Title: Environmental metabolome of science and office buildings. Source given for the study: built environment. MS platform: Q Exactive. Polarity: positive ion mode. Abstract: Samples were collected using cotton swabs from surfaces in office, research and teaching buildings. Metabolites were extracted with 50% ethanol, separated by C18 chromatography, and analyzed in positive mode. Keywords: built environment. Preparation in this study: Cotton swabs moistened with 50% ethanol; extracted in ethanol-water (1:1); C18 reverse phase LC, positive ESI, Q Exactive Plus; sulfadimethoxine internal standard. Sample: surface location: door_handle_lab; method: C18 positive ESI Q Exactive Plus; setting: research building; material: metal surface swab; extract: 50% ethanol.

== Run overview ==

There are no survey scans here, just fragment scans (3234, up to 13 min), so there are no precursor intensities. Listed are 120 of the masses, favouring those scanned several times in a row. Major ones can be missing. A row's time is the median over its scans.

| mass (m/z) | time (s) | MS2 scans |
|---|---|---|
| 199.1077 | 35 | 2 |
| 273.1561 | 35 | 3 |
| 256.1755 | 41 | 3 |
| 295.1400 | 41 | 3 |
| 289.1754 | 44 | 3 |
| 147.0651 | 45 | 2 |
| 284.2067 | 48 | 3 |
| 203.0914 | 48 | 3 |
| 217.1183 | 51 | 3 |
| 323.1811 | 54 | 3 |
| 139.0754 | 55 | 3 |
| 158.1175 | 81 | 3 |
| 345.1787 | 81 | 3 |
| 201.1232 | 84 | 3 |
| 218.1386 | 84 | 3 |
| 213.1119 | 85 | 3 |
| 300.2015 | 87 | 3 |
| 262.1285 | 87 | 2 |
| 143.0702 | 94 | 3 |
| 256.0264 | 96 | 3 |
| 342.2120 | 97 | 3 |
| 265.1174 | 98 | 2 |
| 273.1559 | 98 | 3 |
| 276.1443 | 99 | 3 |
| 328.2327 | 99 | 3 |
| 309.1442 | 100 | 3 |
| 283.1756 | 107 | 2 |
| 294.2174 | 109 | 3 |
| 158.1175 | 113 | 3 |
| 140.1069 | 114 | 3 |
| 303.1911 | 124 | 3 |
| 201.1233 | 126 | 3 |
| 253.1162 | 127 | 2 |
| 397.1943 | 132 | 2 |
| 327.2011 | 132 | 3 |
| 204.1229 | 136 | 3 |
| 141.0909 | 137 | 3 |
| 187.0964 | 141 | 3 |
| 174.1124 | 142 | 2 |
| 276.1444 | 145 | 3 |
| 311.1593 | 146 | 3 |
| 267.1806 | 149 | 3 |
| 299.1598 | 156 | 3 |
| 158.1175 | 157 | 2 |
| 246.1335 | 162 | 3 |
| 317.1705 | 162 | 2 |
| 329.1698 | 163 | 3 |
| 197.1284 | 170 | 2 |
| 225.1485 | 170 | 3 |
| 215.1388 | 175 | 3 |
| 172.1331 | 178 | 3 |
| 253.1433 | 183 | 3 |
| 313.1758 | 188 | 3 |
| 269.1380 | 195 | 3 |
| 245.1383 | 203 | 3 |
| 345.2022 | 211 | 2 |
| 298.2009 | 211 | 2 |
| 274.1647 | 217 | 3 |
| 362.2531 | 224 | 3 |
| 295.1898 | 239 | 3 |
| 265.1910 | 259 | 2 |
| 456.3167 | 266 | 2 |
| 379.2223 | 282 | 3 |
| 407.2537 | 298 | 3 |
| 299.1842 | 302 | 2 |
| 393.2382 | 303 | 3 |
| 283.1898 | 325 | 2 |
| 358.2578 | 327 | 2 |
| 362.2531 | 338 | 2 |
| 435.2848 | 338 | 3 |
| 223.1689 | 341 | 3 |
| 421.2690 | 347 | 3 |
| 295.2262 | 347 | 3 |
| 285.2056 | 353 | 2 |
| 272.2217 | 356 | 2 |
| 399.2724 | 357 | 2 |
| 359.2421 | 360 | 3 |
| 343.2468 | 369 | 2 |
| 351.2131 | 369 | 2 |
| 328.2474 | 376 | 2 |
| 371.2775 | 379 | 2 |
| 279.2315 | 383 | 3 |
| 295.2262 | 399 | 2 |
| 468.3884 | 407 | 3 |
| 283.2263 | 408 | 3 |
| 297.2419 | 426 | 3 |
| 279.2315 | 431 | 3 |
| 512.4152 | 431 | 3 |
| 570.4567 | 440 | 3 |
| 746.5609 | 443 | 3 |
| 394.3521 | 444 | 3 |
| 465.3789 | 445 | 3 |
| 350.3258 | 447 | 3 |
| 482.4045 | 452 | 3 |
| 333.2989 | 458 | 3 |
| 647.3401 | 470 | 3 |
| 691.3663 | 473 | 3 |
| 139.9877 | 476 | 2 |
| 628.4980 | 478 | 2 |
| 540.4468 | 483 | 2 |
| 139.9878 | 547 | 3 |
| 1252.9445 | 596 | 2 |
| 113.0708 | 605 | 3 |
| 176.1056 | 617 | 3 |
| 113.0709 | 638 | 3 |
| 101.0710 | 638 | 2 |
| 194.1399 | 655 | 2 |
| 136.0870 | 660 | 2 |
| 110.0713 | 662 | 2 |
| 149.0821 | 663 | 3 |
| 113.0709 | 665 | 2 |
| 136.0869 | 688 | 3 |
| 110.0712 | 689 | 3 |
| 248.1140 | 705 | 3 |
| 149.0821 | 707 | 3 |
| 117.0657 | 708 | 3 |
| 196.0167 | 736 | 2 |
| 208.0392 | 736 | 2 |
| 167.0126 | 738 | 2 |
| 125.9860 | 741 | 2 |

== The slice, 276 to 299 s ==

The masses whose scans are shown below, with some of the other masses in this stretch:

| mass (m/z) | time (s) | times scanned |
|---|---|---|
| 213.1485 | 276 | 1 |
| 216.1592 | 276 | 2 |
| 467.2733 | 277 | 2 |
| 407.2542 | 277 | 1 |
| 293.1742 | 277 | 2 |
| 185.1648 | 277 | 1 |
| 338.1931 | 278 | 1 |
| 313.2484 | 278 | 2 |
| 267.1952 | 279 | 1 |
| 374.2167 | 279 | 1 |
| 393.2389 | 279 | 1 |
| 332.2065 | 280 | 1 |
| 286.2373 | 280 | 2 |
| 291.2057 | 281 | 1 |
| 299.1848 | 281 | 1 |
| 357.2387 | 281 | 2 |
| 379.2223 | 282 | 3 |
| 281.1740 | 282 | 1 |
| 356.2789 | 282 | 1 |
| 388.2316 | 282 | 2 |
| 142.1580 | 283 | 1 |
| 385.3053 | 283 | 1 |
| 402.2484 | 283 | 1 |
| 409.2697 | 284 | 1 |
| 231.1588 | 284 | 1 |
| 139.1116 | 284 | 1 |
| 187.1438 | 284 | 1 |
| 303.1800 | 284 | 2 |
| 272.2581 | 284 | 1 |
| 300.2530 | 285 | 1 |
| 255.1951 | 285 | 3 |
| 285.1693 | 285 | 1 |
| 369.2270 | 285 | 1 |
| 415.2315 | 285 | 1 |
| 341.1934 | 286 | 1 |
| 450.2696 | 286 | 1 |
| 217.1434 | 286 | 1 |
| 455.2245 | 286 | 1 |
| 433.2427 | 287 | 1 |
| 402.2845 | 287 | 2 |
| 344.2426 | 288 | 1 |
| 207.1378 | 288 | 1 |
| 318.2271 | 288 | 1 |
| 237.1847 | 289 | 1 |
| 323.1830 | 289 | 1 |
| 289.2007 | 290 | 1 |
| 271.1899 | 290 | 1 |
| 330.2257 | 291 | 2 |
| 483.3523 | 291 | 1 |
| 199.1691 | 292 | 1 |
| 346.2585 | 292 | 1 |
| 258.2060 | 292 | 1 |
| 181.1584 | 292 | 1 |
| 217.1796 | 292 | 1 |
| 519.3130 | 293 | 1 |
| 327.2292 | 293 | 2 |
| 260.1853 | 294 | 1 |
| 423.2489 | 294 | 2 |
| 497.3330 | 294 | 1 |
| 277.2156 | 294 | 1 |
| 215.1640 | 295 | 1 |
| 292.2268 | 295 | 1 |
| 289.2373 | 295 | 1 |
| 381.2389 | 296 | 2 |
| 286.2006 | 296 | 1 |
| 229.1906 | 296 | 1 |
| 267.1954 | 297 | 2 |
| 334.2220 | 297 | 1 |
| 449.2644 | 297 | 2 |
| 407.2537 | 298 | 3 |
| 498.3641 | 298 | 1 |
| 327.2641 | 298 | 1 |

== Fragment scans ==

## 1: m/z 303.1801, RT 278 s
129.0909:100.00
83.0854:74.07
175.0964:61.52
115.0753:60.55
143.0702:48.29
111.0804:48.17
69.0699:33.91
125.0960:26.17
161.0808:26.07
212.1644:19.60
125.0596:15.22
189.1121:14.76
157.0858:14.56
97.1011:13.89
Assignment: Ion C15H27O6+, likely [M+H]+ of C15H26O6; structure open.
Peak assignments: 69.0699 C5H9+; 83.0854 C6H11+; 97.1011 C7H13+; 111.0804 C7H11O+; 115.0753 C6H11O2+; 125.0596 C7H9O2+; 125.0960 C8H13O+; 129.0909 C7H13O2+; 143.0702 C7H11O3+; 157.0858 C8H13O3+; 161.0808 C7H13O4+; 175.0964 C8H15O4+; 189.1121 C9H17O4+

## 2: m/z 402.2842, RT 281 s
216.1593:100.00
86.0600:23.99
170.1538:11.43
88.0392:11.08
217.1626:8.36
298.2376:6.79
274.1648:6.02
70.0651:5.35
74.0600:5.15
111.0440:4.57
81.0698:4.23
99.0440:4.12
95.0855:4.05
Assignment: Best ion formula, uncertain: C21H40NO6+.
Peak assignments: 70.0651 C4H8N+; 74.0600 C3H8NO+; 81.0698 C6H9+; 86.0600 C4H8NO+; 88.0392 C3H6NO2+; 95.0855 C7H11+; 99.0440 C5H7O2+; 111.0440 C6H7O2+; 170.1538 C10H20NO+; 216.1593 C11H22NO3+; 274.1648 C13H24NO5+; 298.2376 C17H32NO3+

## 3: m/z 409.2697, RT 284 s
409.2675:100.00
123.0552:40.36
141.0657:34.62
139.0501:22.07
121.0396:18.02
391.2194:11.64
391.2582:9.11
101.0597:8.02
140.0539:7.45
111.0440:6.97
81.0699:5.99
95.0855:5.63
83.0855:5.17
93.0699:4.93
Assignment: Formula only (level 4): C22H36N2O5, [M+H]+.
Peak assignments: 81.0699 C6H9+; 83.0855 C6H11+; 93.0699 C7H9+; 95.0855 C7H11+; 101.0597 C5H9O2+; 111.0440 C6H7O2+; 121.0396 C6H5N2O+; 123.0552 C6H7N2O+; 139.0501 C6H7N2O2+; 141.0657 C6H9N2O2+; 391.2582 C22H35N2O4+ loss of H2O; 409.2675 precursor

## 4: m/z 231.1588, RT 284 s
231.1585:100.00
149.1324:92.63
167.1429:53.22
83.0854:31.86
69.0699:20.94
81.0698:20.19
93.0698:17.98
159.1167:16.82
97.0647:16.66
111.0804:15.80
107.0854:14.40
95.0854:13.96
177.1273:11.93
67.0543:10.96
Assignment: Ion C12H23O4+, likely [M+H]+ of C12H22O4; structure open.
Peak assignments: 67.0543 C5H7+; 69.0699 C5H9+; 81.0698 C6H9+; 83.0854 C6H11+; 93.0698 C7H9+; 95.0854 C7H11+; 97.0647 C6H9O+; 107.0854 C8H11+; 111.0804 C7H11O+; 149.1324 C11H17+; 159.1167 C12H15+; 167.1429 C11H19O+ loss of CH2O2 + H2O; 177.1273 C12H17O+ loss of 3 H2O; 231.1585 precursor
Ranked candidates for C12H22O4 [M+H]+: Dodecanedioic acid, O=C(O)CCCCCCCCCCC(=O)O, p=0.40; none of these, p=0.60

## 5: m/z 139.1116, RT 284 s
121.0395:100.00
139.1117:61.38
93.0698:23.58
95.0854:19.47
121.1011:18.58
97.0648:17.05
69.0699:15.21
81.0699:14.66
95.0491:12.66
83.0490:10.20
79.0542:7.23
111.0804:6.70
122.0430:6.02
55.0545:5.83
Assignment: Composition C9H15O+; not identified further.
Peak assignments: 55.0545 C4H7+ loss of C5H8O; 69.0699 C5H9+ loss of C4H6O; 79.0542 C6H7+ loss of C3H8O; 81.0699 C6H9+ loss of C3H6O; 83.0490 C5H7O+ loss of C4H8; 93.0698 C7H9+ loss of C2H6O; 95.0491 C6H7O+ loss of C3H8; 95.0854 C7H11+ loss of C2H4O; 97.0648 C6H9O+ loss of C3H6; 111.0804 C7H11O+ loss of C2H4; 121.1011 C9H13+ loss of H2O; 139.1117 precursor

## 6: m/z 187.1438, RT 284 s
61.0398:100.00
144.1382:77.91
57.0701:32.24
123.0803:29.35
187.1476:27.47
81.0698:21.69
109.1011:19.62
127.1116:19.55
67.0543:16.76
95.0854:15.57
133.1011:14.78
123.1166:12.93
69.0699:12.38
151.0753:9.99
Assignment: Ion C9H19N2O2+, likely [M+H]+ of C9H18N2O2; structure open.
Peak assignments: 57.0701 C4H9+; 67.0543 C5H7+; 69.0699 C5H9+; 81.0698 C6H9+; 95.0854 C7H11+ loss of C2H8N2O2; 109.1011 C8H13+ loss of CH6N2O2; 123.0803 C8H11O+; 127.1116 C8H15O+ loss of CH4N2O; 144.1382 C8H18NO+ loss of HNCO
Ranked candidates for C9H18N2O2 [M+H]+: N-carbamoyloctanamide, CCCCCCCC(=O)NC(N)=O, p=0.47; Capuride, CCC(C)C(CC)C(=O)NC(N)=O, p=0.04; none of these, p=0.49

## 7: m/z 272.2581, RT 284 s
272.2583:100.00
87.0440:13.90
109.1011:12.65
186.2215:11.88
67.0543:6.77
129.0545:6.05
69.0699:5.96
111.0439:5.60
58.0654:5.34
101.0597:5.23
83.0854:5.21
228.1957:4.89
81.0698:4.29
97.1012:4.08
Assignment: Composition C16H34NO2+; not identified further.
Peak assignments: 58.0654 C3H8N+; 67.0543 C5H7+; 69.0699 C5H9+; 81.0698 C6H9+; 83.0854 C6H11+; 87.0440 C4H7O2+; 97.1012 C7H13+; 101.0597 C5H9O2+; 109.1011 C8H13+; 186.2215 C12H28N+ loss of C4H6O2; 228.1957 C13H26NO2+ loss of C3H8; 272.2583 precursor

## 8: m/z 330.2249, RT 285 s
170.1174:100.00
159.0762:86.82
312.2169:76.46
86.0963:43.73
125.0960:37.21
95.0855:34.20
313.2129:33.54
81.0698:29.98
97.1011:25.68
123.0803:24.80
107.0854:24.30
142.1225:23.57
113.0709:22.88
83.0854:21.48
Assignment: Fragments with one fitting formula: 125.0960 C8H13O+, 123.0803 C8H11O+, 113.0709 C5H9N2O+, 107.0854 C8H11+, 97.1011 C7H13+, 95.0855 C7H11+, 86.0963 C5H12N+, 83.0854 C6H11+, 81.0698 C6H9+. Possible markers: 86.0963 (leucine or isoleucine immonium).

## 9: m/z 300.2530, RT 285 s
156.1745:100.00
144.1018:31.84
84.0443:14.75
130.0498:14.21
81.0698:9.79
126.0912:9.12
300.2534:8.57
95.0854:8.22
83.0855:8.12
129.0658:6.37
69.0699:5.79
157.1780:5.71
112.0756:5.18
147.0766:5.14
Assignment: Composition C17H34NO3+; not identified further.
Peak assignments: 69.0699 C5H9+; 81.0698 C6H9+; 83.0855 C6H11+; 84.0443 C4H6NO+; 95.0854 C7H11+; 112.0756 C6H10NO+; 126.0912 C7H12NO+; 130.0498 C5H8NO3+; 144.1018 C7H14NO2+; 156.1745 C10H22N+; 300.2534 precursor

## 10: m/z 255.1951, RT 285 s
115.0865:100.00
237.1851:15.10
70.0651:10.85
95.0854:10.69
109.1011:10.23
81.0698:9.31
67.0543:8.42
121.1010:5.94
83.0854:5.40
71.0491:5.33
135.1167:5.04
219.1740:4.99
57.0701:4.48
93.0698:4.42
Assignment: Neutral losses: H2O to 237.1851. Fragments with one fitting formula: 135.1167 C10H15+, 121.1010 C9H13+, 109.1011 C8H13+, 95.0854 C7H11+, 83.0854 C6H11+, 81.0698 C6H9+, 71.0491 C4H7O+, 67.0543 C5H7+.

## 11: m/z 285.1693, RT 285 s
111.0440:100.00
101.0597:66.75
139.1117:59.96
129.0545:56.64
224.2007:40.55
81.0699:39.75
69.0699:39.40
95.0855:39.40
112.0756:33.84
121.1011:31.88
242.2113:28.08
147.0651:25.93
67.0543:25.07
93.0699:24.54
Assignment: Composition C15H25O5+; not identified further.
Peak assignments: 67.0543 C5H7+; 69.0699 C5H9+; 81.0699 C6H9+; 93.0699 C7H9+; 95.0855 C7H11+; 101.0597 C5H9O2+; 111.0440 C6H7O2+; 121.1011 C9H13+; 129.0545 C6H9O3+; 139.1117 C9H15O+; 147.0651 C6H11O4+

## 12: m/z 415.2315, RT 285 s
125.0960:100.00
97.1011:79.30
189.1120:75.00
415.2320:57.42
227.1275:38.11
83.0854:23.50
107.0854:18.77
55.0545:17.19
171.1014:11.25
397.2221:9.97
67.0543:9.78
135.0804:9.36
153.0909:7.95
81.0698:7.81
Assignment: Composition C21H35O8+; not identified further.
Peak assignments: 55.0545 C4H7+; 67.0543 C5H7+; 81.0698 C6H9+; 83.0854 C6H11+; 97.1011 C7H13+; 107.0854 C8H11+; 125.0960 C8H13O+; 135.0804 C9H11O+; 153.0909 C9H13O2+; 171.1014 C9H15O3+; 189.1120 C9H17O4+; 227.1275 C12H19O4+; 397.2221 C21H33O7+ loss of H2O; 415.2320 precursor

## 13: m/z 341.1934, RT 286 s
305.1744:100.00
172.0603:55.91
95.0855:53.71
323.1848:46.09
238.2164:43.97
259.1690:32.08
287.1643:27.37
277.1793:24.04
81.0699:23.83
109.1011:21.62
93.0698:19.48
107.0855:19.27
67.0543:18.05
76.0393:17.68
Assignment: Fragments with one fitting formula: 109.1011 C8H13+, 107.0855 C8H11+, 95.0855 C7H11+, 93.0698 C7H9+, 81.0699 C6H9+, 76.0393 C2H6NO2+, 67.0543 C5H7+.

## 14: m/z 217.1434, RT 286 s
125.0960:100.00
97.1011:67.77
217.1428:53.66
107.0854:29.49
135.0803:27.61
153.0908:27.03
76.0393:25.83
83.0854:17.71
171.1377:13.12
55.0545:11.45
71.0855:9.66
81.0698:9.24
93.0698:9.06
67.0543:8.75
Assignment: Composition C11H21O4+; not identified further.
Peak assignments: 55.0545 C4H7+; 67.0543 C5H7+; 71.0855 C5H11+; 81.0698 C6H9+; 83.0854 C6H11+; 93.0698 C7H9+; 97.1011 C7H13+; 107.0854 C8H11+; 125.0960 C8H13O+ loss of C3H8O3; 135.0803 C9H11O+; 153.0908 C9H13O2+; 171.1377 C10H19O2+ loss of CH2O2; 217.1428 precursor

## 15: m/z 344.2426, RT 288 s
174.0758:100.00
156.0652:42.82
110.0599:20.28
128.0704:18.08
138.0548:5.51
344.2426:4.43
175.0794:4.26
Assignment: Ion C18H34NO5+, likely [M+H]+ of C18H33NO5; structure open.
Peak assignments: 110.0599 C6H8NO+; 128.0704 C6H10NO2+; 138.0548 C7H8NO2+; 156.0652 C7H10NO3+; 174.0758 C7H12NO4+; 344.2426 precursor

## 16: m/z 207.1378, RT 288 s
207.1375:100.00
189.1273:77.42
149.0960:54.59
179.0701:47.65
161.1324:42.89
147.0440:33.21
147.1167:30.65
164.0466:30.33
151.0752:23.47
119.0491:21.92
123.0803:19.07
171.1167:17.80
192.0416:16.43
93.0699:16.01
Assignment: Ion C13H19O2+, likely [M+H]+ of C13H18O2; structure open.
Peak assignments: 93.0699 C7H9+; 119.0491 C8H7O+ loss of C5H12O; 123.0803 C8H11O+ loss of C5H8O; 147.1167 C11H15+ loss of C2H4O2; 149.0960 C10H13O+ loss of C3H6O; 151.0752 C9H11O2+ loss of C4H8; 161.1324 C12H17+ loss of CH2O2; 171.1167 C13H15+ loss of 2 H2O; 189.1273 C13H17O+ loss of H2O; 207.1375 precursor
Ranked candidates for C13H18O2 [M+H]+: 4-Oxo-b-ionone, CC(=O)C=CC1=C(C)C(=O)CCC1(C)C, p=0.07; CC1=CCC2(O1)C(C)=CC(=O)CC2(C)C, p=0.06; 3,5,5-trimethyl-4-[(E)-3-oxobut-1-enyl]cyclohex-3-en-1-one, CC(=O)C=CC1=C(C)CC(=O)CC1(C)C, p=0.05; none of these, p=0.82

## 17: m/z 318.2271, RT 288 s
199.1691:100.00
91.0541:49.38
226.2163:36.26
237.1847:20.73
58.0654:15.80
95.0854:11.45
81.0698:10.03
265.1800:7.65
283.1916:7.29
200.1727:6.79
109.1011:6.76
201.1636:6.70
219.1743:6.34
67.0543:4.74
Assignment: Best ion formula, uncertain: C16H32NO5+.
Peak assignments: 58.0654 C3H8N+; 67.0543 C5H7+; 81.0698 C6H9+; 91.0541 C7H7+; 95.0854 C7H11+; 109.1011 C8H13+; 199.1691 C12H23O2+; 201.1636 C15H21+; 219.1743 C15H23O+; 226.2163 C14H28NO+ loss of C2H4O4; 237.1847 C15H25O2+; 265.1800 C16H25O3+ loss of 2 H2O + NH3

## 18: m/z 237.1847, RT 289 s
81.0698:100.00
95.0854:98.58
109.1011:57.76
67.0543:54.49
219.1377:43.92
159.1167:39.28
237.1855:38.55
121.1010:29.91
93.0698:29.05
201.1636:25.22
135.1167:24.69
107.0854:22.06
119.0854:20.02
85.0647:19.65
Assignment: Composition C15H25O2+; not identified further.
Peak assignments: 67.0543 C5H7+; 81.0698 C6H9+; 85.0647 C5H9O+; 93.0698 C7H9+; 95.0854 C7H11+; 107.0854 C8H11+; 109.1011 C8H13+; 119.0854 C9H11+; 121.1010 C9H13+; 135.1167 C10H15+; 159.1167 C12H15+; 201.1636 C15H21+ loss of 2 H2O; 237.1855 precursor

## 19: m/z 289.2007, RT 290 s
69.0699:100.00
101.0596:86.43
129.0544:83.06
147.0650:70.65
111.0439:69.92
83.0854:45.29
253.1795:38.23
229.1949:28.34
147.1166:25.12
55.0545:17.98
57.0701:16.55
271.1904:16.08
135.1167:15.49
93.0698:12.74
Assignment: Ion C15H29O5+, likely [M+H]+ of C15H28O5; structure open.
Peak assignments: 55.0545 C4H7+; 57.0701 C4H9+; 69.0699 C5H9+; 83.0854 C6H11+; 93.0698 C7H9+; 101.0596 C5H9O2+; 111.0439 C6H7O2+; 129.0544 C6H9O3+; 135.1167 C10H15+; 147.0650 C6H11O4+; 147.1166 C11H15+; 253.1795 C15H25O3+ loss of 2 H2O; 271.1904 C15H27O4+ loss of H2O
Ranked candidates for C15H28O5 [M+H]+: 6-(9-hydroxynonoxy)-6-oxohexanoic acid, O=C(O)CCCCC(=O)OCCCCCCCCCO, p=0.25; none of these, p=0.75

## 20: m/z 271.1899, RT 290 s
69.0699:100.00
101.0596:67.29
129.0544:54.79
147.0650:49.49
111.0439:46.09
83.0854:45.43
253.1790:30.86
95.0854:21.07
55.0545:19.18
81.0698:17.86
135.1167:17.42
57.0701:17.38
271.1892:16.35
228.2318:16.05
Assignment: Comes out with scan 19, and the two masses fit one molecule, C15H28O5, as [M+H]+ there and [M+H-H2O]+ here. That would make the ion C15H27O4+.
Peak assignments: 55.0545 C4H7+; 57.0701 C4H9+; 69.0699 C5H9+; 81.0698 C6H9+; 83.0854 C6H11+; 95.0854 C7H11+; 101.0596 C5H9O2+; 111.0439 C6H7O2+; 129.0544 C6H9O3+; 135.1167 C10H15+; 147.0650 C6H11O4+; 253.1790 C15H25O3+ loss of H2O; 271.1892 precursor

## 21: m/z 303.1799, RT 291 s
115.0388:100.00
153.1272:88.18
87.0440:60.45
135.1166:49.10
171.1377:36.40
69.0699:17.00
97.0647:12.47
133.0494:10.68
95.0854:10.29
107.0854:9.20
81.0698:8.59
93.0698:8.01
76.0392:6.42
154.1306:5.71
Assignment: Ion C15H27O6+, likely [M+H]+ of C15H26O6; structure open.
Peak assignments: 69.0699 C5H9+; 81.0698 C6H9+; 87.0440 C4H7O2+; 93.0698 C7H9+; 95.0854 C7H11+; 97.0647 C6H9O+; 107.0854 C8H11+; 115.0388 C5H7O3+; 133.0494 C5H9O4+; 135.1166 C10H15+; 153.1272 C10H17O+; 171.1377 C10H19O2+

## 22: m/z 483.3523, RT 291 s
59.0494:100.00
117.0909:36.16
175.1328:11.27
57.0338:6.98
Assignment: Level 2: PPG (8) | C24H50O9 | [M+H]+ | CC(O)COC(C)COC(C)COC(C)COC(C)COC(C)COC(C)COC(C)CO No standard was run, so an isomer is possible.
Peak assignments: 57.0338 C3H5O+; 59.0494 C3H7O+; 117.0909 C6H13O2+; 175.1328 C9H19O3+

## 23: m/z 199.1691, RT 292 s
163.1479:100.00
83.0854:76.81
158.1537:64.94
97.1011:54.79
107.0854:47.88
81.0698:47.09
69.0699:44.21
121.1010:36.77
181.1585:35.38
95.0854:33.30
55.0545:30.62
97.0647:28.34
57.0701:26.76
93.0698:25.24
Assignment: Composition C12H23O2+; not identified further.
Peak assignments: 55.0545 C4H7+; 57.0701 C4H9+; 69.0699 C5H9+; 81.0698 C6H9+; 83.0854 C6H11+; 93.0698 C7H9+; 95.0854 C7H11+; 97.0647 C6H9O+; 97.1011 C7H13+; 107.0854 C8H11+; 121.1010 C9H13+; 163.1479 C12H19+ loss of 2 H2O; 181.1585 C12H21O+ loss of H2O

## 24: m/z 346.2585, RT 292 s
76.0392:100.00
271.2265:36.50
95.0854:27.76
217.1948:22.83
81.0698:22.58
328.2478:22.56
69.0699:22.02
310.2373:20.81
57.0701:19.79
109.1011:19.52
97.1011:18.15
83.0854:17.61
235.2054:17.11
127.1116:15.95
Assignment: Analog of 3-hydroxyhexadecanoyl glycine (CCCCCCCCCCCCCC(O)CC(=O)NCC(=O)O); mass difference +15.9949, +O. So [M+H]+ of C18H35NO5. The link is tentative.
Peak assignments: 57.0701 C4H9+; 69.0699 C5H9+; 76.0392 C2H6NO2+; 81.0698 C6H9+; 83.0854 C6H11+; 95.0854 C7H11+; 97.1011 C7H13+; 109.1011 C8H13+; 127.1116 C8H15O+; 235.2054 C16H27O+; 328.2478 C18H34NO4+ loss of H2O

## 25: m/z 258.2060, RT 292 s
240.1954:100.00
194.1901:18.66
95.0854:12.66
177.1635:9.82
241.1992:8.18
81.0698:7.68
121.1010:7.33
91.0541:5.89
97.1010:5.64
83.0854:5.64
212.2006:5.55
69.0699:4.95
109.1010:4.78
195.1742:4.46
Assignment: Ion C14H28NO3+, likely [M+H]+ of C14H27NO3; structure open.
Peak assignments: 69.0699 C5H9+; 81.0698 C6H9+; 83.0854 C6H11+; 91.0541 C7H7+; 95.0854 C7H11+; 97.1010 C7H13+; 109.1010 C8H13+; 121.1010 C9H13+; 177.1635 C13H21+; 194.1901 C13H24N+ loss of CH2O2 + H2O; 195.1742 C13H23O+ loss of CH5NO2; 212.2006 C13H26NO+ loss of CH2O2; 240.1954 C14H26NO2+ loss of H2O
Ranked candidates for C14H27NO3 [M+H]+: 14-amino-14-oxotetradecanoic acid, NC(=O)CCCCCCCCCCCCC(=O)O (in silico), p=0.12; 14-amino-7-oxotetradecanoic acid, NCCCCCCCC(=O)CCCCCC(=O)O, p=0.06; none of these, p=0.82

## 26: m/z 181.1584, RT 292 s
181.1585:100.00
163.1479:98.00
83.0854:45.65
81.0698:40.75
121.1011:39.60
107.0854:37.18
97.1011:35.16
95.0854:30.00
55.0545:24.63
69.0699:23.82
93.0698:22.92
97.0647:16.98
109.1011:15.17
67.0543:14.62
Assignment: Composition C12H21O+; not identified further.
Peak assignments: 55.0545 C4H7+; 67.0543 C5H7+; 69.0699 C5H9+; 81.0698 C6H9+; 83.0854 C6H11+ loss of C6H10O; 93.0698 C7H9+ loss of C5H12O; 95.0854 C7H11+ loss of C5H10O; 97.0647 C6H9O+ loss of C6H12; 97.1011 C7H13+ loss of C5H8O; 107.0854 C8H11+ loss of C4H10O; 109.1011 C8H13+ loss of C4H8O; 121.1011 C9H13+ loss of C3H8O; 163.1479 C12H19+ loss of H2O; 181.1585 precursor

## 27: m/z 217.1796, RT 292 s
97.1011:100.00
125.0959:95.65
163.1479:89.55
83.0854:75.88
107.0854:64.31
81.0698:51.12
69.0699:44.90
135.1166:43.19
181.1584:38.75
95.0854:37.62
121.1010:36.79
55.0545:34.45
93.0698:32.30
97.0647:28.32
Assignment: Ion C12H25O3+, likely [M+H]+ of C12H24O3; structure open.
Peak assignments: 55.0545 C4H7+; 69.0699 C5H9+; 81.0698 C6H9+; 83.0854 C6H11+; 93.0698 C7H9+; 95.0854 C7H11+; 97.0647 C6H9O+; 97.1011 C7H13+; 107.0854 C8H11+; 121.1010 C9H13+; 135.1166 C10H15+; 163.1479 C12H19+ loss of 3 H2O; 181.1584 C12H21O+ loss of 2 H2O

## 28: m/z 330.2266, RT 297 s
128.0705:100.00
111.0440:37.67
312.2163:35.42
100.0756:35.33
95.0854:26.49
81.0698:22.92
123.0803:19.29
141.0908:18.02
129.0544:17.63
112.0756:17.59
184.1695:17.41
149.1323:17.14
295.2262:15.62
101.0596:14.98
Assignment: Ion C17H32NO5+, likely [M+H]+ of C17H31NO5; structure open.
Peak assignments: 81.0698 C6H9+; 95.0854 C7H11+; 100.0756 C5H10NO+; 101.0596 C5H9O2+; 111.0440 C6H7O2+; 112.0756 C6H10NO+; 123.0803 C8H11O+; 128.0705 C6H10NO2+; 129.0544 C6H9O3+; 141.0908 C8H13O2+; 149.1323 C11H17+; 184.1695 C11H22NO+; 312.2163 C17H30NO4+ loss of H2O

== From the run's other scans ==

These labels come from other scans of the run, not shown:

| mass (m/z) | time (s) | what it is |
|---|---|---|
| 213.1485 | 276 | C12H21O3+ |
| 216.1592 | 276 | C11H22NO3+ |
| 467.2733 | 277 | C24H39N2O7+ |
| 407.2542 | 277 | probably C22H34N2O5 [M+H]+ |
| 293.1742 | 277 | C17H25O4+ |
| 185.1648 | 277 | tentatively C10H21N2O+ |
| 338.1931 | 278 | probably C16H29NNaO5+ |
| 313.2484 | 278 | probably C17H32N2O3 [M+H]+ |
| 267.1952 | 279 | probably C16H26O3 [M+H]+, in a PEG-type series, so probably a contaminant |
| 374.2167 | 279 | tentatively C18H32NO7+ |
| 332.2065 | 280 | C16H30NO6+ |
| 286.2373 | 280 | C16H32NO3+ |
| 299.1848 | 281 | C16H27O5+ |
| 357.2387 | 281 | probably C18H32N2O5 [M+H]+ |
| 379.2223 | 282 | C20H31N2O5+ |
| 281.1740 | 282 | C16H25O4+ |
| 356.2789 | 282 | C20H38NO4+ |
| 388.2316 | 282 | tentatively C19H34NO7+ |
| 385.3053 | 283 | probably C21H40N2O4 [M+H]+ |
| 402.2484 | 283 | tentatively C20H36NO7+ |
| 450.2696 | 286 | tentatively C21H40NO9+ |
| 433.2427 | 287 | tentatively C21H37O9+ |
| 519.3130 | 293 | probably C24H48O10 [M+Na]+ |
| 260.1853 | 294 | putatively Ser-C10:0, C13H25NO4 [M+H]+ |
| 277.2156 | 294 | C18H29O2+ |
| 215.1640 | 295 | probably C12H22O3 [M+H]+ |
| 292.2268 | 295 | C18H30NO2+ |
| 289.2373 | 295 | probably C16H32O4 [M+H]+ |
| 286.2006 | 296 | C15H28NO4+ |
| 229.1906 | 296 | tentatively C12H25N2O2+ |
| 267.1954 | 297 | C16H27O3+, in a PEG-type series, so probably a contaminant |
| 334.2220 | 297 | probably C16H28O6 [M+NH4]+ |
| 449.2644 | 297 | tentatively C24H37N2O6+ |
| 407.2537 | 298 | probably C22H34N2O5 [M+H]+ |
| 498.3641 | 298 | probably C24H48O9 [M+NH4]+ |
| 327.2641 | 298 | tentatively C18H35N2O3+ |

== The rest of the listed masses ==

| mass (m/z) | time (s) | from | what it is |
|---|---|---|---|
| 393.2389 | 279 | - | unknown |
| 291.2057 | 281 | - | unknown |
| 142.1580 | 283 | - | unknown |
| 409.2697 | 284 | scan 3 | probably C22H36N2O5 [M+H]+ |
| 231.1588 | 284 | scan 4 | probably C12H22O4 [M+H]+ |
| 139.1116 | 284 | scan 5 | C9H15O+ |
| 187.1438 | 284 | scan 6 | probably C9H18N2O2 [M+H]+ |
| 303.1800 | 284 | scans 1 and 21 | probably C15H26O6 [M+H]+ |
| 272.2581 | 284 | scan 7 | C16H34NO2+ |
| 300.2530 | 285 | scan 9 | C17H34NO3+ |
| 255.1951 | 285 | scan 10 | unknown |
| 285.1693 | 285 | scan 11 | C15H25O5+ |
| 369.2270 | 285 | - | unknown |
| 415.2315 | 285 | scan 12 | C21H35O8+ |
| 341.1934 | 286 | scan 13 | unknown |
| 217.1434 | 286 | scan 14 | C11H21O4+ |
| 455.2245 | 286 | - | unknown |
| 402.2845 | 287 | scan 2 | tentatively C21H40NO6+ |
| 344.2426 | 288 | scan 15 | probably C18H33NO5 [M+H]+ |
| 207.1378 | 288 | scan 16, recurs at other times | probably C13H18O2 [M+H]+ (perhaps background, or a peak's tail) |
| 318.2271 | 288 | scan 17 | tentatively C16H32NO5+ |
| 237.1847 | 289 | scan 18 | C15H25O2+ |
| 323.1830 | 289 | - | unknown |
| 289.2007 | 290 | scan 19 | probably C15H28O5 [M+H]+ |
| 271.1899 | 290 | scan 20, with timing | probably [M+H-H2O]+ of the molecule that gives 289.2007 (C15H28O5) |
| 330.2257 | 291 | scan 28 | probably C17H31NO5 [M+H]+ |
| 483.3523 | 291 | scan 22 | putatively PPG (8), C24H50O9 [M+H]+, usually a lab contaminant |
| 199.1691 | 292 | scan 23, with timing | probably [M+H-H2O]+ of the molecule that gives 217.1796 (C12H24O3) |
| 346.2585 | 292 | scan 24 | probably C18H35NO5 [M+H]+ |
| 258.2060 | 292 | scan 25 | probably C14H27NO3 [M+H]+ |
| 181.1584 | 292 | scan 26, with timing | probably [M+H-2H2O]+ of the molecule that gives 217.1796 (C12H24O3) |
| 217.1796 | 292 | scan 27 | probably C12H24O3 [M+H]+ |
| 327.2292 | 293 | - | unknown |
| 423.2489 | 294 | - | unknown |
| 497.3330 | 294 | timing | probably [M+H]+ of the molecule that gives 519.3130 (C24H48O10) |
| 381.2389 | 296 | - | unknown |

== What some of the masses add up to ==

- At 290 s, 2 masses probably come from one molecule, C15H28O5: 289.2007 [M+H]+ and 271.1899 [M+H-H2O]+.
- At 292 s, 3 masses probably come from one molecule, C12H24O3: 217.1796 [M+H]+, 199.1691 [M+H-H2O]+ and 181.1584 [M+H-2H2O]+.
- At 293 s, 2 masses probably come from one molecule, C24H48O10: 519.3130 [M+Na]+ and 497.3330 [M+H]+.